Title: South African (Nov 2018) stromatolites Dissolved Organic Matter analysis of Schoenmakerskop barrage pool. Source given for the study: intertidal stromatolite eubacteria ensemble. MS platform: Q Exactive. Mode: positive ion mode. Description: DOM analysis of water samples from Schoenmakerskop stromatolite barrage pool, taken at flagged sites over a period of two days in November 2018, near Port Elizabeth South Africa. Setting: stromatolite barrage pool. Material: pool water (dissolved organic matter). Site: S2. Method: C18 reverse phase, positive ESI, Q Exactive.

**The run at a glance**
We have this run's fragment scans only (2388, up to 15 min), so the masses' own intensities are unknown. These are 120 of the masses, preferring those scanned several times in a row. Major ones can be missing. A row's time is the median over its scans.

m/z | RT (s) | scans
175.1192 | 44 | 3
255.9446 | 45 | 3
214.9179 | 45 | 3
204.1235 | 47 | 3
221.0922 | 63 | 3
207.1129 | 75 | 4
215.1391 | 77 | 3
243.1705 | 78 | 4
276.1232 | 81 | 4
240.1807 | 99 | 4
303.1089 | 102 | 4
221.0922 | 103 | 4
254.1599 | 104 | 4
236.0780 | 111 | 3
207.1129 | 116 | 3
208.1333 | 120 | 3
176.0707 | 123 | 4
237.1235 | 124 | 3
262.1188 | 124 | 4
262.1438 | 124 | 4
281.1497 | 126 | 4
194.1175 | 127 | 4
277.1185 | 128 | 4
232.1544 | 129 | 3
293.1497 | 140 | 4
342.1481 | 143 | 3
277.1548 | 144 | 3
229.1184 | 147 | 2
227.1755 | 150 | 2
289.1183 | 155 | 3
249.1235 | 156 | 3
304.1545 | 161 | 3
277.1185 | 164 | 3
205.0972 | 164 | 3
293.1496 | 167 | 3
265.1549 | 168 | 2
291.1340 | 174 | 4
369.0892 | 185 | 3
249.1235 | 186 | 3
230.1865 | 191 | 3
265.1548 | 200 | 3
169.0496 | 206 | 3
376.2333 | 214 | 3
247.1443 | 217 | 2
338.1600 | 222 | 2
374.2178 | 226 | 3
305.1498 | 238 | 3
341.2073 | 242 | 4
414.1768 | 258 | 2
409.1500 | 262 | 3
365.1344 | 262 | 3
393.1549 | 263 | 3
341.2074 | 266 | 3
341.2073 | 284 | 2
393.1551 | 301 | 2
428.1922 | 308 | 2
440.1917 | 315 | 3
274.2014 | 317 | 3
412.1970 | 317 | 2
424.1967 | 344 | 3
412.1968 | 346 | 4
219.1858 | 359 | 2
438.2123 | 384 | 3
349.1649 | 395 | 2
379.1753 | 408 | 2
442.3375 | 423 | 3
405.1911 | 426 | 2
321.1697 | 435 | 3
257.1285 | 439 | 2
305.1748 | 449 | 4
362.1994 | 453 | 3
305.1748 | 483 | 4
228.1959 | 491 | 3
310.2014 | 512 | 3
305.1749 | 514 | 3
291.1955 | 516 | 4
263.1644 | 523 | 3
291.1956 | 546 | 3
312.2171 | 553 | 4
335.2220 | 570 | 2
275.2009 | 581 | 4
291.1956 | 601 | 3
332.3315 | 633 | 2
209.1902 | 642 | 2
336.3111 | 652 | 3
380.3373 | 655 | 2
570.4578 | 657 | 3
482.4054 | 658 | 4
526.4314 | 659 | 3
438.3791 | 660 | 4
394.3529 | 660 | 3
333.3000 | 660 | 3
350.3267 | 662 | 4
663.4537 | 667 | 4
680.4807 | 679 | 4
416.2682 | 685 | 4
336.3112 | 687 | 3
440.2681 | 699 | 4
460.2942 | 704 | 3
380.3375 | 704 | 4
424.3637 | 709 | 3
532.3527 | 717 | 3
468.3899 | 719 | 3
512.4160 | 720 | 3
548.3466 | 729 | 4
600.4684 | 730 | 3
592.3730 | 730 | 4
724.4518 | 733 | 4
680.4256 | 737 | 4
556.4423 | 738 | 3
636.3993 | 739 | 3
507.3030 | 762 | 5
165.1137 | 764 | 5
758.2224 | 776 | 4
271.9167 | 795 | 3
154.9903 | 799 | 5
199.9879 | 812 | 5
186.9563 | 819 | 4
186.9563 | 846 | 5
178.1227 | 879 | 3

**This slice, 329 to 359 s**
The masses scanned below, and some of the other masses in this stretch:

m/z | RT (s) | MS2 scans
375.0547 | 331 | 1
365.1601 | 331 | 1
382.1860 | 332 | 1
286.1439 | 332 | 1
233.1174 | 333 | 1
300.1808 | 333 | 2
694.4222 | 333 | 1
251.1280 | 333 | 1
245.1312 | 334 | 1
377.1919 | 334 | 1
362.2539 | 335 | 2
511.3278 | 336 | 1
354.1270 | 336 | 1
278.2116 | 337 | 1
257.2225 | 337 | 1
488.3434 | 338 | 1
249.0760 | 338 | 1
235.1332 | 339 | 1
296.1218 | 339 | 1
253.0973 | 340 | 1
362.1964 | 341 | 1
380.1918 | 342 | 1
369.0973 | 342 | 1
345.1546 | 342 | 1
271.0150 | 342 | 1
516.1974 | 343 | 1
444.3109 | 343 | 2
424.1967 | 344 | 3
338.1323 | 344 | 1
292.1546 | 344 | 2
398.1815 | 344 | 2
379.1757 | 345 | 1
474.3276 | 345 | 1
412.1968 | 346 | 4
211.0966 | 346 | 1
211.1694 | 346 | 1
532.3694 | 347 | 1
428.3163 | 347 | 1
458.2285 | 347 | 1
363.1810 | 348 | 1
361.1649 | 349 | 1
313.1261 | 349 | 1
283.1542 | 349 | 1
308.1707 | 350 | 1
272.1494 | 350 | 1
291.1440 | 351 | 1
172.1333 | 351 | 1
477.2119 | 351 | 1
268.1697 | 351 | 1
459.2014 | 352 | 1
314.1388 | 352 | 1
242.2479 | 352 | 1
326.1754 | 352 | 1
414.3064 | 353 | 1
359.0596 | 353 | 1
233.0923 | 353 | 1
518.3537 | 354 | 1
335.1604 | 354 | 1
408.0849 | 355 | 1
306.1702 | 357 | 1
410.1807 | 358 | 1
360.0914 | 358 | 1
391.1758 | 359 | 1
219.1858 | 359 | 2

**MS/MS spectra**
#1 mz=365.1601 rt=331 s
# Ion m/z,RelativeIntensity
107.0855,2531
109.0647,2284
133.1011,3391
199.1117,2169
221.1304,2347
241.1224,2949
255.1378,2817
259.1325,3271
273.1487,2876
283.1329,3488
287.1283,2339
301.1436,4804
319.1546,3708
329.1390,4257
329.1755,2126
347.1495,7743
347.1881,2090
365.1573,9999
Ion formula C19H25O7+; adduct and structure open.
Peaks:
  107.0855: C8H11+
  109.0647: C7H9O+
  133.1011: C10H13+
  199.1117: C14H15O+
  241.1224: C16H17O2+
  255.1378: C17H19O2+
  259.1325: C16H19O3+
  273.1487: C17H21O3+ (C2H4O4 lost)
  283.1329: C18H19O3+
  287.1283: C17H19O4+ (C2H6O3 lost)
  301.1436: C18H21O4+ (CH2O2 + H2O lost)
  319.1546: C18H23O5+ (CH2O2 lost)
  329.1390: C19H21O5+ (2 H2O lost)
  347.1495: C19H23O6+ (H2O lost)
  365.1573: precursor

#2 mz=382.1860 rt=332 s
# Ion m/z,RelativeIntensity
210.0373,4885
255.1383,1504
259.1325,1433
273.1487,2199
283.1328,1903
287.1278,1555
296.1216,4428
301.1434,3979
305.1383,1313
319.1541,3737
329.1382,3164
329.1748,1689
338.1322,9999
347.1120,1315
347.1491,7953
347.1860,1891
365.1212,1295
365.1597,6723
C19H28NO7+; most likely C19H24O7 as [M+NH4]+. No structure assigned.
Peaks:
  255.1383: C17H19O2+
  259.1325: C16H19O3+
  273.1487: C17H21O3+
  283.1328: C18H19O3+
  287.1278: C17H19O4+
  301.1434: C18H21O4+
  305.1383: C17H21O5+ (C2H7NO2 lost)
  319.1541: C18H23O5+ (CH5NO2 lost)
  329.1382: C19H21O5+ (2 H2O + NH3 lost)
  347.1491: C19H23O6+ (H2O + NH3 lost)
  365.1597: C19H25O7+ (NH3 lost)

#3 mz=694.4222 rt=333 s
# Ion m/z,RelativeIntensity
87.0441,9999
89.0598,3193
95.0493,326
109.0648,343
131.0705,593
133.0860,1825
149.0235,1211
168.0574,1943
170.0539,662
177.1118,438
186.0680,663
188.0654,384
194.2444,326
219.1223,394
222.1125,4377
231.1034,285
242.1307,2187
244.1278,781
Low-mass fragments fit 133.0860 C6H13O3+, 131.0705 C6H11O3+, 89.0598 C4H9O2+, 87.0441 C4H7O2+. No confident formula. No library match.

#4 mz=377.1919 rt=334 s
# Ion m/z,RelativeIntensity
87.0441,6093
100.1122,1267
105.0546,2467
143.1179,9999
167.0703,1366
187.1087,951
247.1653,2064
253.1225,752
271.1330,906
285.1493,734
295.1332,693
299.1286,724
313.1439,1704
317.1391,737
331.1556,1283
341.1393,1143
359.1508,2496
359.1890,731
C16H29N2O8+; most likely C16H28N2O8 as [M+H]+. No structure assigned. Class: Carboxylic acids and derivatives.
Peaks:
  87.0441: C4H7O2+
  100.1122: C6H14N+
  105.0546: C4H9O3+
  143.1179: C7H15N2O+
  167.0703: C9H11O3+
  247.1653: C11H23N2O4+

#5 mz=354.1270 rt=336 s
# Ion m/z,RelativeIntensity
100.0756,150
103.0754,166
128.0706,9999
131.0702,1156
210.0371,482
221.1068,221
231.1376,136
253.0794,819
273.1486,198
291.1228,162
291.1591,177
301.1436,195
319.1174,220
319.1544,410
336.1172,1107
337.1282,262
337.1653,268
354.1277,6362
C19H20N3O2S+; most likely C19H19N3O2S as [M+H]+. No structure assigned.
Peaks:
  128.0706: C6H10NO2+
  210.0371: C13H8NS+
  253.0794: C15H13N2S+
  336.1172: C19H18N3OS+ (H2O lost)
  354.1277: precursor
Ranked candidates for C19H19N3O2S [M+H]+:
  0.19 O=C(O)CN1CCN(C2=Nc3ccccc3Sc3ccccc32)CC1 (in silico)
  0.81 none of these

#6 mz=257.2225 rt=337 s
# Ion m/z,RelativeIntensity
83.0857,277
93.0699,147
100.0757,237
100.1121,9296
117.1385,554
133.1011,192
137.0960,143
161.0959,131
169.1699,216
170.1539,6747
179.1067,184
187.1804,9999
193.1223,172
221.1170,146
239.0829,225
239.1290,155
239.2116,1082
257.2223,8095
Ion formula C14H29N2O2+; adduct and structure open.
Peaks:
  100.1121: C6H14N+
  117.1385: C6H17N2+
  170.1539: C10H20NO+ (C4H9NO lost)
  187.1804: C10H23N2O+ (C4H6O lost)
  239.2116: C14H27N2O+ (H2O lost)
  257.2223: precursor

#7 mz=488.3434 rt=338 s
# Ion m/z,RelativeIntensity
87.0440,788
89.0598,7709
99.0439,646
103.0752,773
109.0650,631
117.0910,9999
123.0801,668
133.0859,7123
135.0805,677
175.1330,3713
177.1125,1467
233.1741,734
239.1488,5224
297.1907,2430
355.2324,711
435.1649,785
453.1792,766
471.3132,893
C22H50NO10+; most likely C22H46O10 as [M+NH4]+. No structure assigned.
Peaks:
  87.0440: C4H7O2+
  89.0598: C4H9O2+
  99.0439: C5H7O2+
  103.0752: C5H11O2+
  109.0650: C7H9O+
  117.0910: C6H13O2+
  123.0801: C8H11O+
  133.0859: C6H13O3+
  135.0805: C9H11O+
  175.1330: C9H19O3+
  177.1125: C8H17O4+
  233.1741: C12H25O4+
  239.1488: C10H23O6+
  297.1907: C13H29O7+
  355.2324: C16H35O8+
Ranked candidates for C22H46O10 [M+NH4]+:
  0.16 CC(CO)OCC(C)OCC(C)OCC(C)OCCOCCOCCOCCOCCO (in silico)
  0.03 CC(O)COC(C)COC(C)COC(C)COCCOCCOCCOCCOCCO (in silico)
  0.81 none of these

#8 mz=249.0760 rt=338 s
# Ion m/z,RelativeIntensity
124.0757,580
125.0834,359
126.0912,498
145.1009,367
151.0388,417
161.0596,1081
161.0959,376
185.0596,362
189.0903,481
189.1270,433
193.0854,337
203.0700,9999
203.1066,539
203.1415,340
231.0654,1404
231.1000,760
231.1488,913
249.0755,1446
C13H13O5+; most likely C13H12O5 as [M+H]+. No structure assigned.
Peaks:
  151.0388: C8H7O3+ (C5H6O2 lost)
  161.0596: C10H9O2+ (C3H4O3 lost)
  203.0700: C12H11O3+ (CH2O2 lost)
  231.0654: C13H11O4+ (H2O lost)
  249.0755: precursor

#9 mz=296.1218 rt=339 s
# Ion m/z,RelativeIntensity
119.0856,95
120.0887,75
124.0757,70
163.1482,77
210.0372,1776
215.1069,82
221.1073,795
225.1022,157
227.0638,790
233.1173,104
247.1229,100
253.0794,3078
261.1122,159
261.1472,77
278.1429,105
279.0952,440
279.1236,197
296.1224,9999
[M+H]+ of C17H17N3S; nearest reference c1ccc2c(c1)N=C(N1CCNCC1)c1ccccc1S2, or a close isomer.
Peaks:
  210.0372: C13H8NS+ (C4H10N2 lost)
  221.1073: C15H13N2+ (C2H5NS lost)
  227.0638: C13H11N2S+ (C4H7N lost)
  247.1229: C17H15N2+ (H3NS lost)
  253.0794: C15H13N2S+ (C2H5N lost)
  279.0952: C17H15N2S+ (NH3 lost)
  296.1224: precursor

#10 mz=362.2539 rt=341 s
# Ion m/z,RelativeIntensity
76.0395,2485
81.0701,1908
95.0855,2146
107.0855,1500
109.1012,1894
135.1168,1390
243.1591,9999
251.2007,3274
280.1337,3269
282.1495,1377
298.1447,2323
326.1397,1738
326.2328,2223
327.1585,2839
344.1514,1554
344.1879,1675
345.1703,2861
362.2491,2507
C18H36NO6+; most likely C18H35NO6 as [M+H]+. No structure assigned.
Peaks:
  76.0395: C2H6NO2+
  81.0701: C6H9+
  95.0855: C7H11+
  107.0855: C8H11+
  109.1012: C8H13+
  135.1168: C10H15+
  243.1591: C13H23O4+
  251.2007: C16H27O2+
  326.2328: C18H32NO4+ (2 H2O lost)
Ranked candidates for C18H35NO6 [M+H]+:
  0.10 O=C(O)CNC(=O)CCCCCCCC(O)C(O)CCCCCCO (in silico)
  0.90 none of these

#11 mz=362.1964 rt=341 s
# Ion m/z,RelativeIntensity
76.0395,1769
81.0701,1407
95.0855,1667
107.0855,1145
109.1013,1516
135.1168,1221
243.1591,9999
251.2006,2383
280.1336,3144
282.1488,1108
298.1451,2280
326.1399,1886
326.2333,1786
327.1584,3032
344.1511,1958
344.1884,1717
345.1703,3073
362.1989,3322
Ion formula C20H28NO5+; adduct and structure open.
Peaks:
  76.0395: C2H6NO2+
  81.0701: C6H9+
  95.0855: C7H11+
  107.0855: C8H11+
  109.1013: C8H13+
  135.1168: C10H15+
  243.1591: C13H23O4+
  280.1336: C18H18NO2+
  282.1488: C18H20NO2+
  327.1584: C20H23O4+ (H2O + NH3 lost)
  345.1703: C20H25O5+ (NH3 lost)
  362.1989: precursor

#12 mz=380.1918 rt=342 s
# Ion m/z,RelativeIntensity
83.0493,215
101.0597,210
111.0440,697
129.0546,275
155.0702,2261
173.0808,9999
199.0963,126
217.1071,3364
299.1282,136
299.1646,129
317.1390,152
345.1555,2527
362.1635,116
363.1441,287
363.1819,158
[M+NH4]+ of C16H26O9, probably O=C(O)CCCCC(=O)OCCOCCOC(=O)CCCCC(=O)O. Class: Carboxylic acids and derivatives.
Peaks:
  111.0440: C6H7O2+
  155.0702: C8H11O3+
  173.0808: C8H13O4+ (*CCOC(=O)CCCCC(=O)O)
  217.1071: C10H17O5+ (*CCOCCOC(=O)CCCCC(=O)O)
Ranked candidates for C16H26O9 [M+NH4]+:
  0.79 O=C(O)CCCCC(=O)OCCOCCOC(=O)CCCCC(=O)O
  0.21 none of these

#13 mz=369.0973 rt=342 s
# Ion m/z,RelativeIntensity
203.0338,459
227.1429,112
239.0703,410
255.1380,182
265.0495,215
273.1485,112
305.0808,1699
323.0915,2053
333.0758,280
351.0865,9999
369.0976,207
Ion formula C20H17O7+; adduct and structure open.
Peaks:
  203.0338: C11H7O4+
  239.0703: C15H11O3+
  305.0808: C19H13O4+ (CH2O2 + H2O lost)
  323.0915: C19H15O5+ (CH2O2 lost)
  351.0865: C20H15O6+ (H2O lost)
  369.0976: precursor

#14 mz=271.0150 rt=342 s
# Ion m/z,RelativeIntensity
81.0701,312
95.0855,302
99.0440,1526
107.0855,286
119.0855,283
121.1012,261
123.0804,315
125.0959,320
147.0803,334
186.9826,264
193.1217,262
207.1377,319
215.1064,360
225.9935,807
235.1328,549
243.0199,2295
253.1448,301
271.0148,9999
Losses from the precursor: CO to 243.0199, CH3NO to 225.9935. No confident formula. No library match.

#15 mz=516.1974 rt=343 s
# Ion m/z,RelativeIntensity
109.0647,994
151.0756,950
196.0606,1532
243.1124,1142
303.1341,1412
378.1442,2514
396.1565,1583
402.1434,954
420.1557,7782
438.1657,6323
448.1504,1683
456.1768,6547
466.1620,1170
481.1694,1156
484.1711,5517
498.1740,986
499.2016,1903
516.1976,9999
Losses from the precursor: CH4O to 484.1711, C2H4O2 to 456.1768. Low-mass fragments fit 151.0756 C9H11O2+, 109.0647 C7H9O+. Formula candidates: C25H30N3O9+ 0.20. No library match.

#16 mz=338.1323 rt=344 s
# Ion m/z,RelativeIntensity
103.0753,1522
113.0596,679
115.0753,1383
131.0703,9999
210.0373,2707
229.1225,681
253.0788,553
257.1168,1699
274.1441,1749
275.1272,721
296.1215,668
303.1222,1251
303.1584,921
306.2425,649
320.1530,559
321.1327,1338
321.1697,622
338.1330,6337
C19H20N3OS+; most likely C19H19N3OS as [M+H]+. No structure assigned.

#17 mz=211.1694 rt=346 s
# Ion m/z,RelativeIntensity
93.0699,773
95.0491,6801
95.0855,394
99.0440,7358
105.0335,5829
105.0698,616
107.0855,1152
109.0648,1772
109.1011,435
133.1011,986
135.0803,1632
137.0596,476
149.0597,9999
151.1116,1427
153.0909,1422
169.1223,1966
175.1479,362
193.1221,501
C13H23O2+; most likely C13H22O2 as [M+H]+. No structure assigned.
Peaks:
  93.0699: C7H9+
  95.0491: C6H7O+
  99.0440: C5H7O2+
  105.0698: C8H9+
  107.0855: C8H11+
  109.0648: C7H9O+
  109.1011: C8H13+
  133.1011: C10H13+
  151.1116: C10H15O+ (C3H8O lost)
  153.0909: C9H13O2+ (C4H10 lost)
  169.1223: C10H17O2+ (C3H6 lost)

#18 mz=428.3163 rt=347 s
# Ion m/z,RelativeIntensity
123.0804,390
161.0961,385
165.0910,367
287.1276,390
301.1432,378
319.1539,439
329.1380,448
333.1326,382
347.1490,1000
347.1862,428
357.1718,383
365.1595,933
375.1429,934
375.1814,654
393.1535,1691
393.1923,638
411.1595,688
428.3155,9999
Low-mass fragments fit 165.0910 C10H13O2+, 123.0804 C8H11O+. No confident formula. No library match.

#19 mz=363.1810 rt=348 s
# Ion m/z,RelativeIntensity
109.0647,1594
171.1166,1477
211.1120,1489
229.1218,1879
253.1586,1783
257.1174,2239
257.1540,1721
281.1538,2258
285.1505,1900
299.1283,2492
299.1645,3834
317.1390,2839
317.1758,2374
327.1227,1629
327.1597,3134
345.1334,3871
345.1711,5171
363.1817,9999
C20H27O6+; most likely C20H26O6 as [M+H]+. No structure assigned.
Peaks:
  109.0647: C7H9O+
  171.1166: C13H15+
  211.1120: C15H15O+
  229.1218: C15H17O2+
  253.1586: C18H21O+
  257.1174: C16H17O3+
  257.1540: C17H21O2+
  281.1538: C19H21O2+
  299.1283: C18H19O4+
  299.1645: C19H23O3+ (CH2O2 + H2O lost)
  317.1390: C18H21O5+ (C2H6O lost)
  327.1597: C20H23O4+ (2 H2O lost)
  363.1817: precursor

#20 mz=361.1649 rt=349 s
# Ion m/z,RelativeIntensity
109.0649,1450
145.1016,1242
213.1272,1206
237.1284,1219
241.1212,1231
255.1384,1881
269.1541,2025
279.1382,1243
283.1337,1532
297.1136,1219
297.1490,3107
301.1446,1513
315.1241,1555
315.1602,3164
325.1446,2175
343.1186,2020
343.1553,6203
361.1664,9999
C20H25O6+; most likely C20H24O6 as [M+H]+. No structure assigned.
Peaks:
  109.0649: C7H9O+
  145.1016: C11H13+
  213.1272: C15H17O+
  255.1384: C17H19O2+
  269.1541: C18H21O2+ (C2H4O4 lost)
  279.1382: C19H19O2+
  283.1337: C18H19O3+ (C2H6O3 lost)
  297.1490: C19H21O3+ (CH2O2 + H2O lost)
  361.1664: precursor

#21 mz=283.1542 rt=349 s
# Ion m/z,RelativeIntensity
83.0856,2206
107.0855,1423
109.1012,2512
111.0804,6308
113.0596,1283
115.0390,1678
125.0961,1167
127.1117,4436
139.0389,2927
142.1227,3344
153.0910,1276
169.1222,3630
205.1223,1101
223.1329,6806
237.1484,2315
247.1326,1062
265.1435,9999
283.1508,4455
C15H23O5+; most likely C15H22O5 as [M+H]+. No structure assigned.
Peaks:
  83.0856: C6H11+
  107.0855: C8H11+
  109.1012: C8H13+
  111.0804: C7H11O+
  113.0596: C6H9O2+
  115.0390: C5H7O3+
  125.0961: C8H13O+
  127.1117: C8H15O+
  139.0389: C7H7O3+
  153.0910: C9H13O2+
  169.1222: C10H17O2+
  205.1223: C13H17O2+ (C2H6O3 lost)
  223.1329: C13H19O3+ (C2H4O2 lost)
  237.1484: C14H21O3+ (CH2O2 lost)
  247.1326: C15H19O3+ (2 H2O lost)
  265.1435: C15H21O4+ (H2O lost)
  283.1508: precursor

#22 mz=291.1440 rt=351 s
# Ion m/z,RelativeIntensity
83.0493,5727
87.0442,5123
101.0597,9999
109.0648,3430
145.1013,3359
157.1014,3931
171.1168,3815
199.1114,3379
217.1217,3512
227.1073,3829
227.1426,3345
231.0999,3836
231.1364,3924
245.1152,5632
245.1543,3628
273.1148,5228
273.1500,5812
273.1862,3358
Ion formula C13H23O7+; adduct and structure open. A better scan would help confirm this.

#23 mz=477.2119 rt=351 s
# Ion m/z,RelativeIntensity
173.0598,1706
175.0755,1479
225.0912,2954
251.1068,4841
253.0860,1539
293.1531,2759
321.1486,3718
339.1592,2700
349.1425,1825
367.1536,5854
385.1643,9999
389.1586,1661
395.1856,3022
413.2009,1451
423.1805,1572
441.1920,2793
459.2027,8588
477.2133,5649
C25H33O9+; most likely C25H32O9 as [M+H]+. No structure assigned.
Peaks:
  173.0598: C11H9O2+
  175.0755: C11H11O2+
  225.0912: C15H13O2+
  251.1068: C17H15O2+
  253.0860: C16H13O3+
  293.1531: C20H21O2+
  339.1592: C21H23O4+
  349.1425: C22H21O4+
  367.1536: C22H23O5+
  385.1643: C22H25O6+ (C3H8O3 lost)
  389.1586: C21H25O7+ (C4H8O2 lost)
  395.1856: C24H27O5+
  423.1805: C25H27O6+ (3 H2O lost)
  477.2133: precursor

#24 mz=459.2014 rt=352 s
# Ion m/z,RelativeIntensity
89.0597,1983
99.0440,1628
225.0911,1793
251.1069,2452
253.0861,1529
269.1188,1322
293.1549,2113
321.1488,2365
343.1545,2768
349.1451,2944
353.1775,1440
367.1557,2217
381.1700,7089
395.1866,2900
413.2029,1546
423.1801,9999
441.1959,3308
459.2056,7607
Elutes with scan 23, and together they fit one molecule, C25H32O9, as [M+H]+ there and [M+H-H2O]+ here. Going by this scan only: Losses from the precursor: 2 H2O to 423.1801. Low-mass fragments fit 99.0440 C5H7O2+, 89.0597 C4H9O2+. No confident formula. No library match.

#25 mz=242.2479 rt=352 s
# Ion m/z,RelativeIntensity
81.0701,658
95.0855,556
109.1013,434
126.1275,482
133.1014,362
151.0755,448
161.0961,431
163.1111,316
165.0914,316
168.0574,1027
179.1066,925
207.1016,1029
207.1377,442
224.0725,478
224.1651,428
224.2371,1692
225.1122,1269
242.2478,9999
C15H32NO+; most likely C15H31NO as [M+H]+. No structure assigned.

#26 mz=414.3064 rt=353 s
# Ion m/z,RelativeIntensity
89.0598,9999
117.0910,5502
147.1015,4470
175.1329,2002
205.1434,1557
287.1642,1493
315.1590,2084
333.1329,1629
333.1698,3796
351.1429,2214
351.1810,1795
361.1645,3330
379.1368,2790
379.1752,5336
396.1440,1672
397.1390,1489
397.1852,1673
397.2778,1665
C19H44NO8+; most likely C19H40O8 as [M+NH4]+. No structure assigned.

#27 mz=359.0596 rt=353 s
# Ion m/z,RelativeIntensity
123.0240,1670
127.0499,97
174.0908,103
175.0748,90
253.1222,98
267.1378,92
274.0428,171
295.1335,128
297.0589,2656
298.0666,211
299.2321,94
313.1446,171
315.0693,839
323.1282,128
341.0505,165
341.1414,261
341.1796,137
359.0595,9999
C18H13ClFN2O3+; most likely C18H12ClFN2O3 as [M+H]+. No structure assigned.
Peaks:
  123.0240: C7H4FO+
  274.0428: C15H10ClFNO+ (C3H3NO2 lost)
  297.0589: C17H11ClFN2+ (CH2O3 lost)
  315.0693: C17H13ClFN2O+ (CO2 lost)
  359.0595: precursor
Ranked candidates for C18H12ClFN2O3 [M+H]+:
  0.10 Cc1ncc(C(=O)O)n1-c1ccc(Cl)cc1C(=O)c1ccccc1F
  0.90 none of these

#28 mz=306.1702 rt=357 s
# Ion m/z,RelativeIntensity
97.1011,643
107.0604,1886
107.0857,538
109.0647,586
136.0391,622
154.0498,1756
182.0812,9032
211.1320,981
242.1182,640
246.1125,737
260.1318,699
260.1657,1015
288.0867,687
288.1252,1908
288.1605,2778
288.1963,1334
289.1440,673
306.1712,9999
C17H24NO4+; most likely C17H23NO4 as [M+H]+. No structure assigned.
Peaks:
  97.1011: C7H13+
  107.0857: C8H11+
  136.0391: C7H6NO2+
  154.0498: C7H8NO3+
  182.0812: C9H12NO3+
  211.1320: C12H19O3+ (C5H5NO lost)
  242.1182: C15H16NO2+
  246.1125: C14H16NO3+ (C3H8O lost)
  289.1440: C17H21O4+ (NH3 lost)
  306.1712: precursor

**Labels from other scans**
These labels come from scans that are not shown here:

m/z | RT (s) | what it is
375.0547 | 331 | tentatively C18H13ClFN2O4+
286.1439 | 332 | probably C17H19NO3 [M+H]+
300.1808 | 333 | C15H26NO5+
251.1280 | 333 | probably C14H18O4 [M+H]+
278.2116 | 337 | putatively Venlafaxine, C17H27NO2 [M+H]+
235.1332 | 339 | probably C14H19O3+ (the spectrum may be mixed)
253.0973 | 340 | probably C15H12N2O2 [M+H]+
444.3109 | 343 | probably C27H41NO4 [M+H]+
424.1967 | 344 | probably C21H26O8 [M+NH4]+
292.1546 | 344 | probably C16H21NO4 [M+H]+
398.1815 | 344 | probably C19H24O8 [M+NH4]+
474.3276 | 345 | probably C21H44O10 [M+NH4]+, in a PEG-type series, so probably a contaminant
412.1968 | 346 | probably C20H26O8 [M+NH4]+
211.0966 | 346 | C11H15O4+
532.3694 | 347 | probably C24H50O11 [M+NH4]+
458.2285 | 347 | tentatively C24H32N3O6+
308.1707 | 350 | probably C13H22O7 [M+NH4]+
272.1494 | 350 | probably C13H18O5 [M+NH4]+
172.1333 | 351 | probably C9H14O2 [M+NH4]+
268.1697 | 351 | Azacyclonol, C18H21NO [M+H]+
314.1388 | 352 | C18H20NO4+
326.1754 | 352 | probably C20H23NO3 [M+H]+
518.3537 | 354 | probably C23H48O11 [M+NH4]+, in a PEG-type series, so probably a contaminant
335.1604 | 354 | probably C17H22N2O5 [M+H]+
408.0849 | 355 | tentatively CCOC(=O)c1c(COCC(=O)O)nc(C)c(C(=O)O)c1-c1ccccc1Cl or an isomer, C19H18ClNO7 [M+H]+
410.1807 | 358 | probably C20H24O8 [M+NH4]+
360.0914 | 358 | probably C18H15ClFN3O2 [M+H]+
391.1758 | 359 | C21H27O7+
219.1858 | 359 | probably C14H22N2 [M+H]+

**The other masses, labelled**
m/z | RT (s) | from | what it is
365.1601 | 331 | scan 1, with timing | probably [M+H]+ of the molecule that gives 382.1860 (C19H24O7)
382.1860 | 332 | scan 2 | probably C19H24O7 [M+NH4]+
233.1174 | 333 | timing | probably [M+H-H2O]+ of the molecule that gives 251.1280 (C14H18O4)
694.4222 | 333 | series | likely an ethoxylated polymer, one of a series 44.026 Da apart in neutral mass
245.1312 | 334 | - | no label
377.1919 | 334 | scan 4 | probably C16H28N2O8 [M+H]+
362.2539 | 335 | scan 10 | probably C18H35NO6 [M+H]+
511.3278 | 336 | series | likely an ethoxylated polymer, one of a series 44.026 Da apart in neutral mass
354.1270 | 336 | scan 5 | probably C19H19N3O2S [M+H]+
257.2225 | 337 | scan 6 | C14H29N2O2+
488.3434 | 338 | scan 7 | probably C22H46O10 [M+NH4]+
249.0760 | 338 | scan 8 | probably C13H12O5 [M+H]+
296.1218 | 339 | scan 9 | tentatively c1ccc2c(c1)N=C(N1CCNCC1)c1ccccc1S2 or an isomer, C17H17N3S [M+H]+
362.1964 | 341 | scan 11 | C20H28NO5+
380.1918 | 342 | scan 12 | likely O=C(O)CCCCC(=O)OCCOCCOC(=O)CCCCC(=O)O, C16H26O9 [M+NH4]+, usually a lab contaminant
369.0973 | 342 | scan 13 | C20H17O7+
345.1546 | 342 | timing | probably [M+H-H2O]+ of the molecule that gives 380.1918 (likely O=C(O)CCCCC(=O)OCCOCCOC(=O)CCCCC(=O)O), usually a lab contaminant
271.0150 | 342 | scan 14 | no label
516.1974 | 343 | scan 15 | no label
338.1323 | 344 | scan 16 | probably C19H19N3OS [M+H]+
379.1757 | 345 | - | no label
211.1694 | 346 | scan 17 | probably C13H22O2 [M+H]+
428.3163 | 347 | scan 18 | no label
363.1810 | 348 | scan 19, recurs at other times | probably C20H26O6 [M+H]+ (perhaps background, or a peak's tail)
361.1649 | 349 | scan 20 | probably C20H24O6 [M+H]+
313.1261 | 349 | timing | probably [M+Na]+ of the molecule that gives 308.1707 (C13H22O7)
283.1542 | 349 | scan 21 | probably C15H22O5 [M+H]+
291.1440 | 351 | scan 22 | probably C13H23O7+
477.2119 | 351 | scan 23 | probably C25H32O9 [M+H]+
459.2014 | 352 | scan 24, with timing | probably [M+H-H2O]+ of the molecule that gives 477.2119 (C25H32O9)
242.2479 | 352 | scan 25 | probably C15H31NO [M+H]+
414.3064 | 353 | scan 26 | probably C19H40O8 [M+NH4]+
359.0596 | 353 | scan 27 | probably C18H12ClFN2O3 [M+H]+
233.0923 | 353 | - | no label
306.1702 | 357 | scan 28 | probably C17H23NO4 [M+H]+

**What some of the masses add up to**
- At 332 s, 2 masses probably come from one molecule, C19H24O7: 382.1860 [M+NH4]+ and 365.1601 [M+H]+.
- At 333 s, 2 masses probably come from one molecule, C14H18O4: 251.1280 [M+H]+ and 233.1174 [M+H-H2O]+.
- At 342 s, 2 masses probably come from one molecule, likely O=C(O)CCCCC(=O)OCCOCCOC(=O)CCCCC(=O)O (C16H26O9), usually a lab contaminant: 380.1918 [M+NH4]+ and 345.1546 [M+H-H2O]+.
- At 350 s, 2 masses probably come from one molecule, C13H22O7: 308.1707 [M+NH4]+ and 313.1261 [M+Na]+.
- At 351 s, 2 masses probably come from one molecule, C25H32O9: 477.2119 [M+H]+ and 459.2014 [M+H-H2O]+.